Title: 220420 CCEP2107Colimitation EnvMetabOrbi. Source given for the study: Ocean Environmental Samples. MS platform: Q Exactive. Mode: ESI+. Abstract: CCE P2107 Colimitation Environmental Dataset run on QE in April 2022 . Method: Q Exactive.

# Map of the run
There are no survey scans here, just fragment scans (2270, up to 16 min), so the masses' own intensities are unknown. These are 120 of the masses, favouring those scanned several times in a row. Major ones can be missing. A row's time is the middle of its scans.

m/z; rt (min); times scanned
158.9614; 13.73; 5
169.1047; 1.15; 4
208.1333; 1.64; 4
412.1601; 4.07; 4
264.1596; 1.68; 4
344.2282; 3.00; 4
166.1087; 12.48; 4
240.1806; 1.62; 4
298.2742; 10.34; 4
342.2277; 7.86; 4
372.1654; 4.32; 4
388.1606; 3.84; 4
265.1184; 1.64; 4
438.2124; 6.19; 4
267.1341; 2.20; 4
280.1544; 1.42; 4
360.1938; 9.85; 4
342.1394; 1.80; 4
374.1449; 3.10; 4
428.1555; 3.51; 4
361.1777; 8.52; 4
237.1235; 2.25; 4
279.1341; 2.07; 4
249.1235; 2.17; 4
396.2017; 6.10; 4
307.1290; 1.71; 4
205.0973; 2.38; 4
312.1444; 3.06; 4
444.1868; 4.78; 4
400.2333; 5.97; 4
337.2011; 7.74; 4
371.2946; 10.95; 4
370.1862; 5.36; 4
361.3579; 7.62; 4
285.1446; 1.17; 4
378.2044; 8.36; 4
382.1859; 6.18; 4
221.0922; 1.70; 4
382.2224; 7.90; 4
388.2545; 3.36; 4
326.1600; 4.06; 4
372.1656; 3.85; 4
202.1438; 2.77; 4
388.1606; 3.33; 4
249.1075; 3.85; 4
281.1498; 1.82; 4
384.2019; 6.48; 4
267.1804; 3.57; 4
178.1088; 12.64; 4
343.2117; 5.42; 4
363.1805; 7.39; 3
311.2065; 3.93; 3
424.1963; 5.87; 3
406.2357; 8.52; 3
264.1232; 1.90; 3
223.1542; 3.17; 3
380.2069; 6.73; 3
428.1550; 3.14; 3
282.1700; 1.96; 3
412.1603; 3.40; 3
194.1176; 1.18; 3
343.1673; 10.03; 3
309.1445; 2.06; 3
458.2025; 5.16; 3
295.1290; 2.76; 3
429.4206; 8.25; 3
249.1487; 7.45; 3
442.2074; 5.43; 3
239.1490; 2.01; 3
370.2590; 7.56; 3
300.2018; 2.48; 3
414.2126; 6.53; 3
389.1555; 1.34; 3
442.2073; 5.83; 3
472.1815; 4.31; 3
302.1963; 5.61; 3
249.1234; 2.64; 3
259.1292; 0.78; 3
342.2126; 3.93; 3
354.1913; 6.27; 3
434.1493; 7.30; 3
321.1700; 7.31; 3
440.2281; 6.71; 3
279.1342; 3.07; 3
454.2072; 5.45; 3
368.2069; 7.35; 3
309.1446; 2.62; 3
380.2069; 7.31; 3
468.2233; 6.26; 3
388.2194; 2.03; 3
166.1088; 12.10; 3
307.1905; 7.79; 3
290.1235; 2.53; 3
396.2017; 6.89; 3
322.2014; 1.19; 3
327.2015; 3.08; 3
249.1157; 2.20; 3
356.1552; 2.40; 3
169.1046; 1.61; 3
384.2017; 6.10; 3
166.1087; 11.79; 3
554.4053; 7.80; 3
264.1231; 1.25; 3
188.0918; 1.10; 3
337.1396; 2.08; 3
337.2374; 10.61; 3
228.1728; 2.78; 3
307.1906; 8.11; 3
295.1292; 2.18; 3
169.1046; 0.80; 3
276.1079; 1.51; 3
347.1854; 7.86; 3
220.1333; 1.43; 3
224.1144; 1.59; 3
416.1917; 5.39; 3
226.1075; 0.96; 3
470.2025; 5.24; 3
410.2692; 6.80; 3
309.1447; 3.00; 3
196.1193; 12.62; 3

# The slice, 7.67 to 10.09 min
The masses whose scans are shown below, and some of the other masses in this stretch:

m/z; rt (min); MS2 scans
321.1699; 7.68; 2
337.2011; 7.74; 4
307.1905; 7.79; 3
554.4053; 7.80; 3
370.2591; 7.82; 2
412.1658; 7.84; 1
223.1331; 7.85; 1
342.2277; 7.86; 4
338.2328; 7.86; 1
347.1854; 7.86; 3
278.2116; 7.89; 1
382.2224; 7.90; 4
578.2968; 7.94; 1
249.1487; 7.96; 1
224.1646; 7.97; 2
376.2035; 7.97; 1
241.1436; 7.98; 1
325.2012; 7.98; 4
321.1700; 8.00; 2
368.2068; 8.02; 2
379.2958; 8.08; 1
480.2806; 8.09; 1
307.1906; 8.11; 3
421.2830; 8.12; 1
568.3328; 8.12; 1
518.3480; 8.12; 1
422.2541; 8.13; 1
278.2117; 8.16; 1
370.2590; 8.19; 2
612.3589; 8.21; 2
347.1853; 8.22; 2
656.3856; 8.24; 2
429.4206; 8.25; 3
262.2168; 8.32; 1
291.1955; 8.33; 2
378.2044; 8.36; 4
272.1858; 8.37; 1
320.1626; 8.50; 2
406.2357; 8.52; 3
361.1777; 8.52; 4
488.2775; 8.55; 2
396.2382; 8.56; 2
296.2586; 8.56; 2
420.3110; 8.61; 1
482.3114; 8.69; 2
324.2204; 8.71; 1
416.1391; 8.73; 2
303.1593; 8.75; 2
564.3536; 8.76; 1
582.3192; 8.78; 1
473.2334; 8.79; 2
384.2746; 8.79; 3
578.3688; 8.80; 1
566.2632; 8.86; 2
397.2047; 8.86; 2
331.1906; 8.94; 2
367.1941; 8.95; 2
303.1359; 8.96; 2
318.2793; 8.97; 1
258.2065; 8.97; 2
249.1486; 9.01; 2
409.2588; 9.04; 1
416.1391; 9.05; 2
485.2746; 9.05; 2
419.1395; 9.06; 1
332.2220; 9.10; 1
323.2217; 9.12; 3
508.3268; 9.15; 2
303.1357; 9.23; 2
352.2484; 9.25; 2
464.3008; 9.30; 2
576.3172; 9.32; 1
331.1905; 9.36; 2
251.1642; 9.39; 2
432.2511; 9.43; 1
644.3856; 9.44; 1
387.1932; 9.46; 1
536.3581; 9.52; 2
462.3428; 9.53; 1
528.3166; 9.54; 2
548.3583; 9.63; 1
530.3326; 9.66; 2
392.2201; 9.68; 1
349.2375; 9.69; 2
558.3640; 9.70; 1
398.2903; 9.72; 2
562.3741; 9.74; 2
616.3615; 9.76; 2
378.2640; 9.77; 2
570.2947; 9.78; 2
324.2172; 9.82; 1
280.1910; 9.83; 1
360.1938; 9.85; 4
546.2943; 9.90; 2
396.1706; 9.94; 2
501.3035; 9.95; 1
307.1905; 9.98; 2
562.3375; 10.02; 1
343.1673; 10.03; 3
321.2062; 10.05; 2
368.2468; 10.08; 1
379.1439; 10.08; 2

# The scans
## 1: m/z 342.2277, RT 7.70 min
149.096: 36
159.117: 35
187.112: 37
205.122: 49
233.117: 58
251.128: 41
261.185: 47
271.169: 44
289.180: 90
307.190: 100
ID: C18H32NO5+; most likely C18H28O5 as [M+NH4]+. No structure assigned. (p = 0.98).
Peaks:
m/z 149.096 C10H13O+
m/z 159.117 C12H15+
m/z 187.112 C13H15O+
m/z 261.185 C17H25O2+
m/z 271.169 C18H23O2+
m/z 289.180 C18H25O3+
m/z 307.190 C18H27O4+

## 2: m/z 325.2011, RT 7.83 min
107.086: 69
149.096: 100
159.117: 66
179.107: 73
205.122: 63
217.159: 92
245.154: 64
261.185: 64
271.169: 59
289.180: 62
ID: Ion formula C18H29O5+; adduct and structure open. (p = 1.00).
Peaks:
m/z 107.086 C8H11+
m/z 149.096 C10H13O+
m/z 159.117 C12H15+
m/z 179.107 C11H15O2+
m/z 205.122 C13H17O2+
m/z 217.159 C15H21O+
m/z 245.154 C16H21O2+
m/z 261.185 C17H25O2+
m/z 271.169 C18H23O2+
m/z 289.180 C18H25O3+

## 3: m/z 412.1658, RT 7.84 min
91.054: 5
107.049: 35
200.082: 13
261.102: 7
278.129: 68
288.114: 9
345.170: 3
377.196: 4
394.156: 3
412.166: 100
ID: Tentative: Coelenteramide (C25H21N3O3, [M+H]+), O=C(Cc1ccc(O)cc1)Nc1ncc(-c2ccc(O)cc2)nc1Cc1ccccc1, or a close isomer.
Peaks:
m/z 91.054 C7H7+
m/z 107.049 C7H7O+
m/z 200.082 C11H10N3O+
m/z 261.102 C17H13N2O+
m/z 278.129 C17H16N3O+
m/z 288.114 C18H14N3O+
m/z 394.156 C25H20N3O2+
m/z 412.166 C25H22N3O3+ precursor

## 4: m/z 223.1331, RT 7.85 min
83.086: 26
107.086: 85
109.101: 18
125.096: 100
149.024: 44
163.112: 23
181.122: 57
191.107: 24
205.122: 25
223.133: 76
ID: Ion formula C13H19O3+; adduct and structure open. (p = 1.00).
Peaks:
m/z 83.086 C6H11+
m/z 107.086 C8H11+
m/z 109.101 C8H13+
m/z 125.096 C8H13O+
m/z 163.112 C11H15O+
m/z 181.122 C11H17O2+
m/z 191.107 C12H15O2+
m/z 205.122 C13H17O2+
m/z 223.133 C13H19O3+ precursor

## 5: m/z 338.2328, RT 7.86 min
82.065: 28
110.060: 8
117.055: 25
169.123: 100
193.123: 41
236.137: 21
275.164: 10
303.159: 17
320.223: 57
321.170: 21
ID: Ion formula C19H32NO4+; adduct and structure open. (p = 0.98).
Peaks:
m/z 82.065 C5H8N+
m/z 110.060 C6H8NO+
m/z 117.055 C5H9O3+
m/z 169.123 C10H17O2+
m/z 193.123 C12H17O2+
m/z 275.164 C17H23O3+
m/z 320.223 C19H30NO3+

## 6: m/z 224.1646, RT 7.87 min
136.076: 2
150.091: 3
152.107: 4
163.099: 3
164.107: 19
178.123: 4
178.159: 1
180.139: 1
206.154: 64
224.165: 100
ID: C13H22NO2+; most likely C13H21NO2 as [M+H]+. No structure assigned. (p = 0.86).
Peaks:
m/z 150.091 C9H12NO+
m/z 152.107 C9H14NO+
m/z 164.107 C10H14NO+
m/z 178.123 C11H16NO+
m/z 206.154 C13H20NO+
m/z 224.165 C13H22NO2+ precursor

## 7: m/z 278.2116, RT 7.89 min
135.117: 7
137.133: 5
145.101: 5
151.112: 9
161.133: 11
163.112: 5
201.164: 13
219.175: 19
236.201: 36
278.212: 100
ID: C17H28NO2+; most likely C17H27NO2 as [M+H]+. No structure assigned. (p = 0.90).
Peaks:
m/z 135.117 C10H15+
m/z 137.133 C10H17+
m/z 151.112 C10H15O+
m/z 161.133 C12H17+
m/z 163.112 C11H15O+
m/z 201.164 C15H21+
m/z 219.175 C15H23O+
m/z 236.201 C15H26NO+
m/z 278.212 C17H28NO2+ precursor

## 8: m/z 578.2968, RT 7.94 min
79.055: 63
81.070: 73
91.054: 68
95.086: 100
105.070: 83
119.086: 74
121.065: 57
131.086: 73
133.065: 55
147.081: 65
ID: C30H44NO10+; most likely C30H40O10 as [M+NH4]+. No structure assigned. (p = 0.96).
Peaks:
m/z 79.055 C6H7+
m/z 81.070 C6H9+
m/z 91.054 C7H7+
m/z 95.086 C7H11+
m/z 105.070 C8H9+
m/z 119.086 C9H11+
m/z 121.065 C8H9O+
m/z 131.086 C10H11+
m/z 133.065 C9H9O+
m/z 147.081 C10H11O+

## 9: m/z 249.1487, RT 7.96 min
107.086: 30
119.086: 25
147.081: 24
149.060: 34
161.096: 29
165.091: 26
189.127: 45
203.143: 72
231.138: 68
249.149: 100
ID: Ion formula C15H21O3+; adduct and structure open. (p = 1.00).
Peaks:
m/z 107.086 C8H11+
m/z 119.086 C9H11+
m/z 147.081 C10H11O+
m/z 149.060 C9H9O2+
m/z 161.096 C11H13O+
m/z 165.091 C10H13O2+
m/z 189.127 C13H17O+
m/z 203.143 C14H19O+
m/z 231.138 C15H19O2+
m/z 249.149 C15H21O3+ precursor

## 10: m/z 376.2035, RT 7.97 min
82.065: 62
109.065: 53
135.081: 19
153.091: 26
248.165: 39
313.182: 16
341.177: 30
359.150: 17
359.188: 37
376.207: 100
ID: By mass alone: 153.091 C9H13O2+, 135.081 C9H11O+, 109.065 C7H9O+, 82.065 C5H8N+. No formula scored well. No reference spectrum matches.

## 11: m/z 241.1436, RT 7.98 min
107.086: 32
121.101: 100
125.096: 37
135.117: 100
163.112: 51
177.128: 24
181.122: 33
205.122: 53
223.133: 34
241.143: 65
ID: C13H21O4+; most likely C13H20O4 as [M+H]+. No structure assigned. (p = 0.96).
Peaks:
m/z 107.086 C8H11+
m/z 125.096 C8H13O+
m/z 135.117 C10H15+
m/z 163.112 C11H15O+
m/z 177.128 C12H17O+
m/z 181.122 C11H17O2+
m/z 205.122 C13H17O2+
m/z 223.133 C13H19O3+
m/z 241.143 C13H21O4+ precursor

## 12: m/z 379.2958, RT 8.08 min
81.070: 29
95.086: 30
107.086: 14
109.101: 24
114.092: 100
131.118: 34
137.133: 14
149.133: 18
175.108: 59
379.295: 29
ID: C22H39N2O3+; most likely C22H38N2O3 as [M+H]+. No structure assigned. (p = 0.91).
Peaks:
m/z 81.070 C6H9+
m/z 95.086 C7H11+
m/z 107.086 C8H11+
m/z 109.101 C8H13+
m/z 114.092 C6H12NO+
m/z 131.118 C6H15N2O+
m/z 137.133 C10H17+
m/z 149.133 C11H17+
m/z 175.108 C7H15N2O3+
m/z 379.295 C22H39N2O3+ precursor

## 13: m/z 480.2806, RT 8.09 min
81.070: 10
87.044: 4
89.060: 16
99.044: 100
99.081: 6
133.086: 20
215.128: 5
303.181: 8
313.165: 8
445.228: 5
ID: C22H42NO10+; most likely C22H38O10 as [M+NH4]+. No structure assigned. (p = 0.94).
Peaks:
m/z 81.070 C6H9+
m/z 87.044 C4H7O2+
m/z 89.060 C4H9O2+
m/z 99.044 C5H7O2+
m/z 99.081 C6H11O+
m/z 215.128 C11H19O4+
m/z 303.181 C15H27O6+

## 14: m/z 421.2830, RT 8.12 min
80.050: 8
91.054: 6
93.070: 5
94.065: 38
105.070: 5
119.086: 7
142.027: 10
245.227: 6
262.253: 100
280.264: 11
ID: C20H42N2O5P+; most likely C20H41N2O5P as [M+H]+. No structure assigned. (p = 0.98).
Possible structures for C20H41N2O5P [M+H]+ (probability):
0.16 CCCCCCCCCC=CCCC=CC(O)C(N)COP(=O)(O)OCCN (in silico)
0.84 not listed
Peaks:
m/z 80.050 C5H6N+
m/z 91.054 C7H7+
m/z 93.070 C7H9+
m/z 94.065 C6H8N+
m/z 105.070 C8H9+
m/z 119.086 C9H11+
m/z 142.027 C2H9NO4P+
m/z 245.227 C18H29+
m/z 262.253 C18H32N+
m/z 280.264 C18H34NO+

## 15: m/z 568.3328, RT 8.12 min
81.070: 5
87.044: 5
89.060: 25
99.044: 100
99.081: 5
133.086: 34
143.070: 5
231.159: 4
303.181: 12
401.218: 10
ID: C26H50NO12+; most likely C26H46O12 as [M+NH4]+. No structure assigned. (p = 0.98).
Peaks:
m/z 81.070 C6H9+
m/z 87.044 C4H7O2+
m/z 89.060 C4H9O2+
m/z 99.044 C5H7O2+
m/z 99.081 C6H11O+
m/z 143.070 C7H11O3+
m/z 303.181 C15H27O6+

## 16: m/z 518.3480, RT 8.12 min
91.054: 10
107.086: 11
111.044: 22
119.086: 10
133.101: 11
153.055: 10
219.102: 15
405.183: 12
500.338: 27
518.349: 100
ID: Ion formula C30H48NO6+; adduct and structure open. (p = 0.98).
Peaks:
m/z 91.054 C7H7+
m/z 107.086 C8H11+
m/z 111.044 C6H7O2+
m/z 119.086 C9H11+
m/z 153.055 C8H9O3+
m/z 219.102 C13H15O3+
m/z 500.338 C30H46NO5+
m/z 518.349 C30H48NO6+ precursor

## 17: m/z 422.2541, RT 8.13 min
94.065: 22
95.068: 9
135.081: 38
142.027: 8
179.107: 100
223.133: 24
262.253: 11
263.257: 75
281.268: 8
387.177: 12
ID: Ion formula C23H36NO6+; adduct and structure open. (p = 0.98). Class: Benzene and substituted derivatives.
Peaks:
m/z 135.081 C9H11O+
m/z 179.107 C11H15O2+
m/z 223.133 C13H19O3+
m/z 262.253 C18H32N+

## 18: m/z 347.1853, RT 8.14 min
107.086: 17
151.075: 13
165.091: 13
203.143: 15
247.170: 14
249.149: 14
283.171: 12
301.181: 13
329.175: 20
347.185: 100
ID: Best ion formula, uncertain: C20H27O5+. (p = 0.72).
Peaks:
m/z 107.086 C8H11+
m/z 151.075 C9H11O2+
m/z 165.091 C10H13O2+
m/z 203.143 C14H19O+
m/z 247.170 C16H23O2+
m/z 249.149 C15H21O3+
m/z 283.171 C19H23O2+
m/z 301.181 C19H25O3+
m/z 329.175 C20H25O4+
m/z 347.185 C20H27O5+ precursor

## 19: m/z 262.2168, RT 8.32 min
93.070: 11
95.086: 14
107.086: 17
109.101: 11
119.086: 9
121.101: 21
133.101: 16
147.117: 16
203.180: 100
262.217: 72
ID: Ion formula C17H28NO+; adduct and structure open. (p = 0.98).
Peaks:
m/z 93.070 C7H9+
m/z 95.086 C7H11+
m/z 107.086 C8H11+
m/z 109.101 C8H13+
m/z 119.086 C9H11+
m/z 147.117 C11H15+
m/z 203.180 C15H23+
m/z 262.217 C17H28NO+ precursor

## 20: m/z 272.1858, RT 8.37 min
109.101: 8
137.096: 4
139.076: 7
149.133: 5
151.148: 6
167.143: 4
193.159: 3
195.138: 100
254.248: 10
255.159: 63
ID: Ion formula C14H26NO4+; adduct and structure open. (p = 1.00).
Peaks:
m/z 109.101 C8H13+
m/z 139.076 C8H11O2+
m/z 149.133 C11H17+
m/z 151.148 C11H19+
m/z 167.143 C11H19O+
m/z 195.138 C12H19O2+
m/z 255.159 C14H23O4+

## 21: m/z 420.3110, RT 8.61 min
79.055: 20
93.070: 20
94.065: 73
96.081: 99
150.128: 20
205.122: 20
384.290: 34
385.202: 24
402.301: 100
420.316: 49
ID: Ion formula C25H42NO4+; adduct and structure open. (p = 1.00).
Peaks:
m/z 79.055 C6H7+
m/z 93.070 C7H9+
m/z 94.065 C6H8N+
m/z 96.081 C6H10N+
m/z 150.128 C10H16N+
m/z 205.122 C13H17O2+
m/z 384.290 C25H38NO2+
m/z 402.301 C25H40NO3+
m/z 420.316 C25H42NO4+ precursor

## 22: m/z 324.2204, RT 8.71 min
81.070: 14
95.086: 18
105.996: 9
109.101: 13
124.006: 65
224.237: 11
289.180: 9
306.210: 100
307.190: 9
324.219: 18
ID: C15H34NO4S+; most likely C15H33NO4S as [M+H]+. No structure assigned. (p = 0.96). Class: Organic sulfonic acids and derivatives.
Possible structures for C15H33NO4S [M+H]+ (probability):
0.13 CCCCCCCCCCCCC(O)C(N)CS(=O)(=O)O (in silico)
0.03 CC(C)CCCCCCCCCC(O)C(N)CS(=O)(=O)O (in silico)
0.84 not listed
Peaks:
m/z 81.070 C6H9+
m/z 95.086 C7H11+
m/z 105.996 C2H4NO2S+
m/z 109.101 C8H13+
m/z 124.006 C2H6NO3S+
m/z 224.237 C15H30N+
m/z 306.210 C15H32NO3S+
m/z 324.219 C15H34NO4S+ precursor

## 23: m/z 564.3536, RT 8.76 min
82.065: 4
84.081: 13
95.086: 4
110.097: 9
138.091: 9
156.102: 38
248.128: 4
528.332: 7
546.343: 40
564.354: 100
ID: Ion formula C31H50NO8+; adduct and structure open. (p = 0.98).
Peaks:
m/z 82.065 C5H8N+
m/z 84.081 C5H10N+
m/z 95.086 C7H11+
m/z 110.097 C7H12N+
m/z 138.091 C8H12NO+
m/z 156.102 C8H14NO2+
m/z 248.128 C14H18NO3+
m/z 528.332 C31H46NO6+
m/z 546.343 C31H48NO7+
m/z 564.354 C31H50NO8+ precursor

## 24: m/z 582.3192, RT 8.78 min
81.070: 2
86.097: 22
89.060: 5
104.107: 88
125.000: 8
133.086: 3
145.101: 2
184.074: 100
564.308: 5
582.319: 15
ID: Best ion formula, uncertain: C30H49NO8P+. (p = 0.76).
Peaks:
m/z 86.097 C5H12N+
m/z 104.107 C5H14NO+
m/z 125.000 C2H6O4P+
m/z 184.074 C5H15NO4P+
m/z 564.308 C30H47NO7P+
m/z 582.319 C30H49NO8P+ precursor

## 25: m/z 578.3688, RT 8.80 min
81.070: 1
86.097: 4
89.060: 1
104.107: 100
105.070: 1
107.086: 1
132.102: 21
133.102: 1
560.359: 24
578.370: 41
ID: Best ion formula, uncertain: C32H52NO8+. (p = 0.52).
Peaks:
m/z 86.097 C5H12N+
m/z 104.107 C5H14NO+
m/z 132.102 C6H14NO2+
m/z 560.359 C32H50NO7+
m/z 578.370 C32H52NO8+ precursor

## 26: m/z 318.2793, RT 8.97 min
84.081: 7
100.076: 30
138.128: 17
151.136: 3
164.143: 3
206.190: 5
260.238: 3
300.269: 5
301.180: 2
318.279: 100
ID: Ion formula C21H36NO+; adduct and structure open. (p = 0.99).
Peaks:
m/z 84.081 C5H10N+
m/z 100.076 C5H10NO+
m/z 138.128 C9H16N+
m/z 164.143 C11H18N+
m/z 206.190 C14H24N+
m/z 260.238 C18H30N+
m/z 300.269 C21H34N+
m/z 318.279 C21H36NO+ precursor

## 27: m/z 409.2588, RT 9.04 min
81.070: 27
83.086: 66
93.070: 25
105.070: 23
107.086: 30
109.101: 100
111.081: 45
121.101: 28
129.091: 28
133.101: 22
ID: C23H37O6+; most likely C23H36O6 as [M+H]+. No structure assigned. (p = 0.84).
Peaks:
m/z 81.070 C6H9+
m/z 83.086 C6H11+
m/z 93.070 C7H9+
m/z 105.070 C8H9+
m/z 107.086 C8H11+
m/z 109.101 C8H13+
m/z 111.081 C7H11O+
m/z 129.091 C7H13O2+

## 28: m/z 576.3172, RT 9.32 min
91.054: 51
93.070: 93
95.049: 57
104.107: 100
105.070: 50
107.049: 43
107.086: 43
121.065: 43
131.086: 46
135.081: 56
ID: Ranked ion formulas (unconfirmed): C31H46NO9+, score 0.85. Under C31H46NO9+: assigned ions: 135.081 C9H11O+, 131.086 C10H11+, 121.065 C8H9O+, 107.086 C8H11+, 107.049 C7H7O+, 105.070 C8H9+, 95.049 C6H7O+, 93.070 C7H9+, 91.054 C7H7+. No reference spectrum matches.

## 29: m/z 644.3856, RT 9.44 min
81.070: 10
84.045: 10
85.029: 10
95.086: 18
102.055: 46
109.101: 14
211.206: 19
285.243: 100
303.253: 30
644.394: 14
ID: Ion formula C29H58NO14+; adduct and structure open. (p = 0.99).
Peaks:
m/z 81.070 C6H9+
m/z 85.029 C4H5O2+
m/z 95.086 C7H11+
m/z 109.101 C8H13+
m/z 211.206 C14H27O+
m/z 285.243 C17H33O3+
m/z 303.253 C17H35O4+

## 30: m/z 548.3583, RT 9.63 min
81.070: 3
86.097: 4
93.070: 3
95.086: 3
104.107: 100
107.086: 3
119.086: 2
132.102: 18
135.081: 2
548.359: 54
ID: Best ion formula, uncertain: C31H50NO7+. Another ion of the same compound would help confirm this. (p = 0.60).
Peaks:
m/z 104.107 C5H14NO+
m/z 132.102 C6H14NO2+
m/z 548.359 C31H50NO7+ precursor

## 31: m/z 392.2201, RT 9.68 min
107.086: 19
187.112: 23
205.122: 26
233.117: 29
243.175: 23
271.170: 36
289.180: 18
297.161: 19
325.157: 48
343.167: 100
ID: Ion formula C19H35ClNO5+; adduct and structure open. (p = 0.91).
Peaks:
m/z 107.086 C8H11+
m/z 187.112 C13H15O+
m/z 205.122 C13H17O2+
m/z 243.175 C17H23O+
m/z 297.161 C17H26ClO2+
m/z 325.157 C18H26ClO3+
m/z 343.167 C18H28ClO4+

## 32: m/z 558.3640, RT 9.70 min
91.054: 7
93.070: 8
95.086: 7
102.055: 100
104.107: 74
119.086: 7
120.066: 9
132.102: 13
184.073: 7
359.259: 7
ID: Best ion formula, uncertain: C29H52NO9+. (p = 0.82).
Peaks:
m/z 91.054 C7H7+
m/z 93.070 C7H9+
m/z 95.086 C7H11+
m/z 102.055 C4H8NO2+
m/z 104.107 C5H14NO+
m/z 119.086 C9H11+
m/z 120.066 C4H10NO3+
m/z 132.102 C6H14NO2+

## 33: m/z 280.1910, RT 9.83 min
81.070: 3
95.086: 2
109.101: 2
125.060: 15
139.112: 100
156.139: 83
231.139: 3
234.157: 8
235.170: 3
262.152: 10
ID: Ion formula C16H26NO3+; adduct and structure open. (p = 1.00).
Peaks:
m/z 125.060 C7H9O2+
m/z 139.112 C9H15O+
m/z 156.139 C9H18NO+

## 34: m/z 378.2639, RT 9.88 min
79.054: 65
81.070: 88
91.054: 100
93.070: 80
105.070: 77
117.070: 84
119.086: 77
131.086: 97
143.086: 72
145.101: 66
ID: Ion formula C22H36NO4+; adduct and structure open. (p = 1.00).
Peaks:
m/z 79.054 C6H7+
m/z 81.070 C6H9+
m/z 91.054 C7H7+
m/z 93.070 C7H9+
m/z 105.070 C8H9+
m/z 117.070 C9H9+
m/z 119.086 C9H11+
m/z 131.086 C10H11+
m/z 143.086 C11H11+

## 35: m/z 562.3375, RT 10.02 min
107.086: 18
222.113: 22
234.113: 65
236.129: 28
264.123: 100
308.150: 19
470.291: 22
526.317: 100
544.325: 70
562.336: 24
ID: Ion formula C31H48NO8+; adduct and structure open. (p = 0.97).
Possible structures for C31H47NO8 [M+H]+ (probability):
0.06 COc1cc2c(OC)c(c1)C(OC)C(C)CC(OC)C(OC)C(C)C=C(C)C(O)C(OC)C=CC=C(C)C(=O)N2
0.06 3'-Deoxytalopiericidin A1, CC=C(C)C(O)C(C)C=C(C)C=CCC(C)=CCc1nc(OC)c(OC)c(OC2OC(C)C(O)C(O)C2O)c1C
0.88 not listed
Peaks:
m/z 107.086 C8H11+
m/z 222.113 C12H16NO3+
m/z 234.113 C13H16NO3+
m/z 236.129 C13H18NO3+
m/z 264.123 C14H18NO4+
m/z 308.150 C16H22NO5+
m/z 470.291 C28H40NO5+
m/z 526.317 C31H44NO6+
m/z 562.336 C31H48NO8+ precursor

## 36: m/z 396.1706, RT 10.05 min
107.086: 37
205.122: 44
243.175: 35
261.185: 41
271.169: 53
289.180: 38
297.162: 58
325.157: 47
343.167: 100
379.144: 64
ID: Ion formula C18H32Cl2NO4+; adduct and structure open. (p = 0.91).
Peaks:
m/z 107.086 C8H11+
m/z 205.122 C13H17O2+
m/z 243.175 C17H23O+
m/z 261.185 C17H25O2+
m/z 297.162 C17H26ClO2+
m/z 379.144 C18H29Cl2O4+

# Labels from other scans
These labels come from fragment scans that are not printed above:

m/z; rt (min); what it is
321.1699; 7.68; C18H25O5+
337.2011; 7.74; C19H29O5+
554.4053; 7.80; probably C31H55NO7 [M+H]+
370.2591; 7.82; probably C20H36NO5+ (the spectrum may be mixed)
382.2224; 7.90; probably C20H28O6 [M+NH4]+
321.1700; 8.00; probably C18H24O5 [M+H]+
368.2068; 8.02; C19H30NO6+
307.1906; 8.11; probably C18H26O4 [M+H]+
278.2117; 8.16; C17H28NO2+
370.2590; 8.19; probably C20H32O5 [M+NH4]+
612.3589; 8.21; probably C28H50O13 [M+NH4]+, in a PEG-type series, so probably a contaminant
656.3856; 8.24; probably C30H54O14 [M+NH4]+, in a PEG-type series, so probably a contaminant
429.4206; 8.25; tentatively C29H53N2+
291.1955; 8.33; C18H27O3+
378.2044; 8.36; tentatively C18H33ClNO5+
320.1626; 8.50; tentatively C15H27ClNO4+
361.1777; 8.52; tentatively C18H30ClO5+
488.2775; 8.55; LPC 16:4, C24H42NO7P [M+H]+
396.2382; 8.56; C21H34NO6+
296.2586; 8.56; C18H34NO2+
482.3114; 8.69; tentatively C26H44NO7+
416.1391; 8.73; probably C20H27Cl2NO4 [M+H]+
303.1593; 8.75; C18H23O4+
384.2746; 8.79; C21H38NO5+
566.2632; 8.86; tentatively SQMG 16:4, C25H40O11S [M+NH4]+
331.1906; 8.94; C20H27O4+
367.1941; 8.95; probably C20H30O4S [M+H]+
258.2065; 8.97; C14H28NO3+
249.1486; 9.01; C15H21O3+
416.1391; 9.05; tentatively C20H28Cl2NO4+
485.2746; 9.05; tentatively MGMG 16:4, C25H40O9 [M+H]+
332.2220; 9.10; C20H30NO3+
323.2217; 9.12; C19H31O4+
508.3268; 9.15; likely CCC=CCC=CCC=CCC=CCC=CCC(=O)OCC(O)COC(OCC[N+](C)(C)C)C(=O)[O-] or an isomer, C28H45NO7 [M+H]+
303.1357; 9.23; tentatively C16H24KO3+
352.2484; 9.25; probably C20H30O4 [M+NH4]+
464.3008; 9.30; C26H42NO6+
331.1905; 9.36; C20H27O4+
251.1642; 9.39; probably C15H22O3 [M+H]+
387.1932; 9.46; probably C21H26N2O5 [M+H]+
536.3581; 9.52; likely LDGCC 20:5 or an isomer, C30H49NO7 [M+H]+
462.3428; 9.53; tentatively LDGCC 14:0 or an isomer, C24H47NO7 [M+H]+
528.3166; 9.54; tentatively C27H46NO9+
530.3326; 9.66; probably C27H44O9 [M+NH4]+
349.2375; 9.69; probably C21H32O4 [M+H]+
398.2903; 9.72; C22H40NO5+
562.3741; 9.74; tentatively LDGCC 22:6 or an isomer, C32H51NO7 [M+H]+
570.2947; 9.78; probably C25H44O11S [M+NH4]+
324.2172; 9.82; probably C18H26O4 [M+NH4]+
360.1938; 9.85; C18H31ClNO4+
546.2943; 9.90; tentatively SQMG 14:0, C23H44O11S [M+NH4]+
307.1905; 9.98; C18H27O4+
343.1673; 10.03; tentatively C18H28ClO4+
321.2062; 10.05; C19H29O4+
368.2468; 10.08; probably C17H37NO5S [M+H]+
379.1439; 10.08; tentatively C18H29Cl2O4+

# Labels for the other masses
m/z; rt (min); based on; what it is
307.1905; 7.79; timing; probably [M+H-H2O]+ of the molecule that gives 342.2277 (C18H28O5)
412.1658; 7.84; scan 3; tentatively Coelenteramide or an isomer, C25H21N3O3 [M+H]+
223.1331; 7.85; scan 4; C13H19O3+
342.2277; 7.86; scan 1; probably C18H28O5 [M+NH4]+
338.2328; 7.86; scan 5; C19H32NO4+
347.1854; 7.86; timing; probably [M+H-H2O]+ of the molecule that gives 382.2224 (C20H28O6)
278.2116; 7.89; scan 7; probably C17H27NO2 [M+H]+
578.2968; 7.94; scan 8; probably C30H40O10 [M+NH4]+
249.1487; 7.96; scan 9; C15H21O3+
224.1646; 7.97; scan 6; probably C13H21NO2 [M+H]+
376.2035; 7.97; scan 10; unassigned
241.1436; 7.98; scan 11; probably C13H20O4 [M+H]+
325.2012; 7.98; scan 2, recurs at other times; C18H29O5+ (perhaps background, or a peak's tail)
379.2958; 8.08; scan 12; probably C22H38N2O3 [M+H]+
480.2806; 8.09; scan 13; probably C22H38O10 [M+NH4]+, in a PEG-type series, so probably a contaminant
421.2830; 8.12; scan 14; probably C20H41N2O5P [M+H]+
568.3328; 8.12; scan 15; probably C26H46O12 [M+NH4]+, in a PEG-type series, so probably a contaminant
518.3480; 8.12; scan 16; C30H48NO6+
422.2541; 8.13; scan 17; C23H36NO6+
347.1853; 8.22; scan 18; tentatively C20H27O5+
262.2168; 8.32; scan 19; C17H28NO+
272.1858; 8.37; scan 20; C14H26NO4+
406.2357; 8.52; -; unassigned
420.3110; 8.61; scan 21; C25H42NO4+
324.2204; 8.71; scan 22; probably C15H33NO4S [M+H]+
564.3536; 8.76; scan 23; C31H50NO8+
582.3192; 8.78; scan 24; tentatively C30H49NO8P+
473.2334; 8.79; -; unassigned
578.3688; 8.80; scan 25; tentatively C32H52NO8+
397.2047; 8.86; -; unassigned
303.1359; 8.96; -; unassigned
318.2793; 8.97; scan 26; C21H36NO+
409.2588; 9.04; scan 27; probably C23H36O6 [M+H]+
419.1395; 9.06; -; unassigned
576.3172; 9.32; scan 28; unassigned
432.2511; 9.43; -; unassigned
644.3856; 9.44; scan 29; C29H58NO14+
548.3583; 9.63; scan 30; tentatively C31H50NO7+
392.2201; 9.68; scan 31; C19H35ClNO5+
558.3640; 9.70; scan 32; tentatively C29H52NO9+
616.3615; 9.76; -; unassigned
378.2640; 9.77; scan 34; C22H36NO4+
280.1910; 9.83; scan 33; C16H26NO3+
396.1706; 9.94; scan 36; C18H32Cl2NO4+
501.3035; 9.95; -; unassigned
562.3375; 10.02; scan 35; C31H48NO8+

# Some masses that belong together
- At 7.86 min, 2 masses probably come from one molecule, C18H28O5: 342.2277 [M+NH4]+ and 307.1905 [M+H-H2O]+.
- At 7.90 min, 2 masses probably come from one molecule, C20H28O6: 382.2224 [M+NH4]+ and 347.1854 [M+H-H2O]+.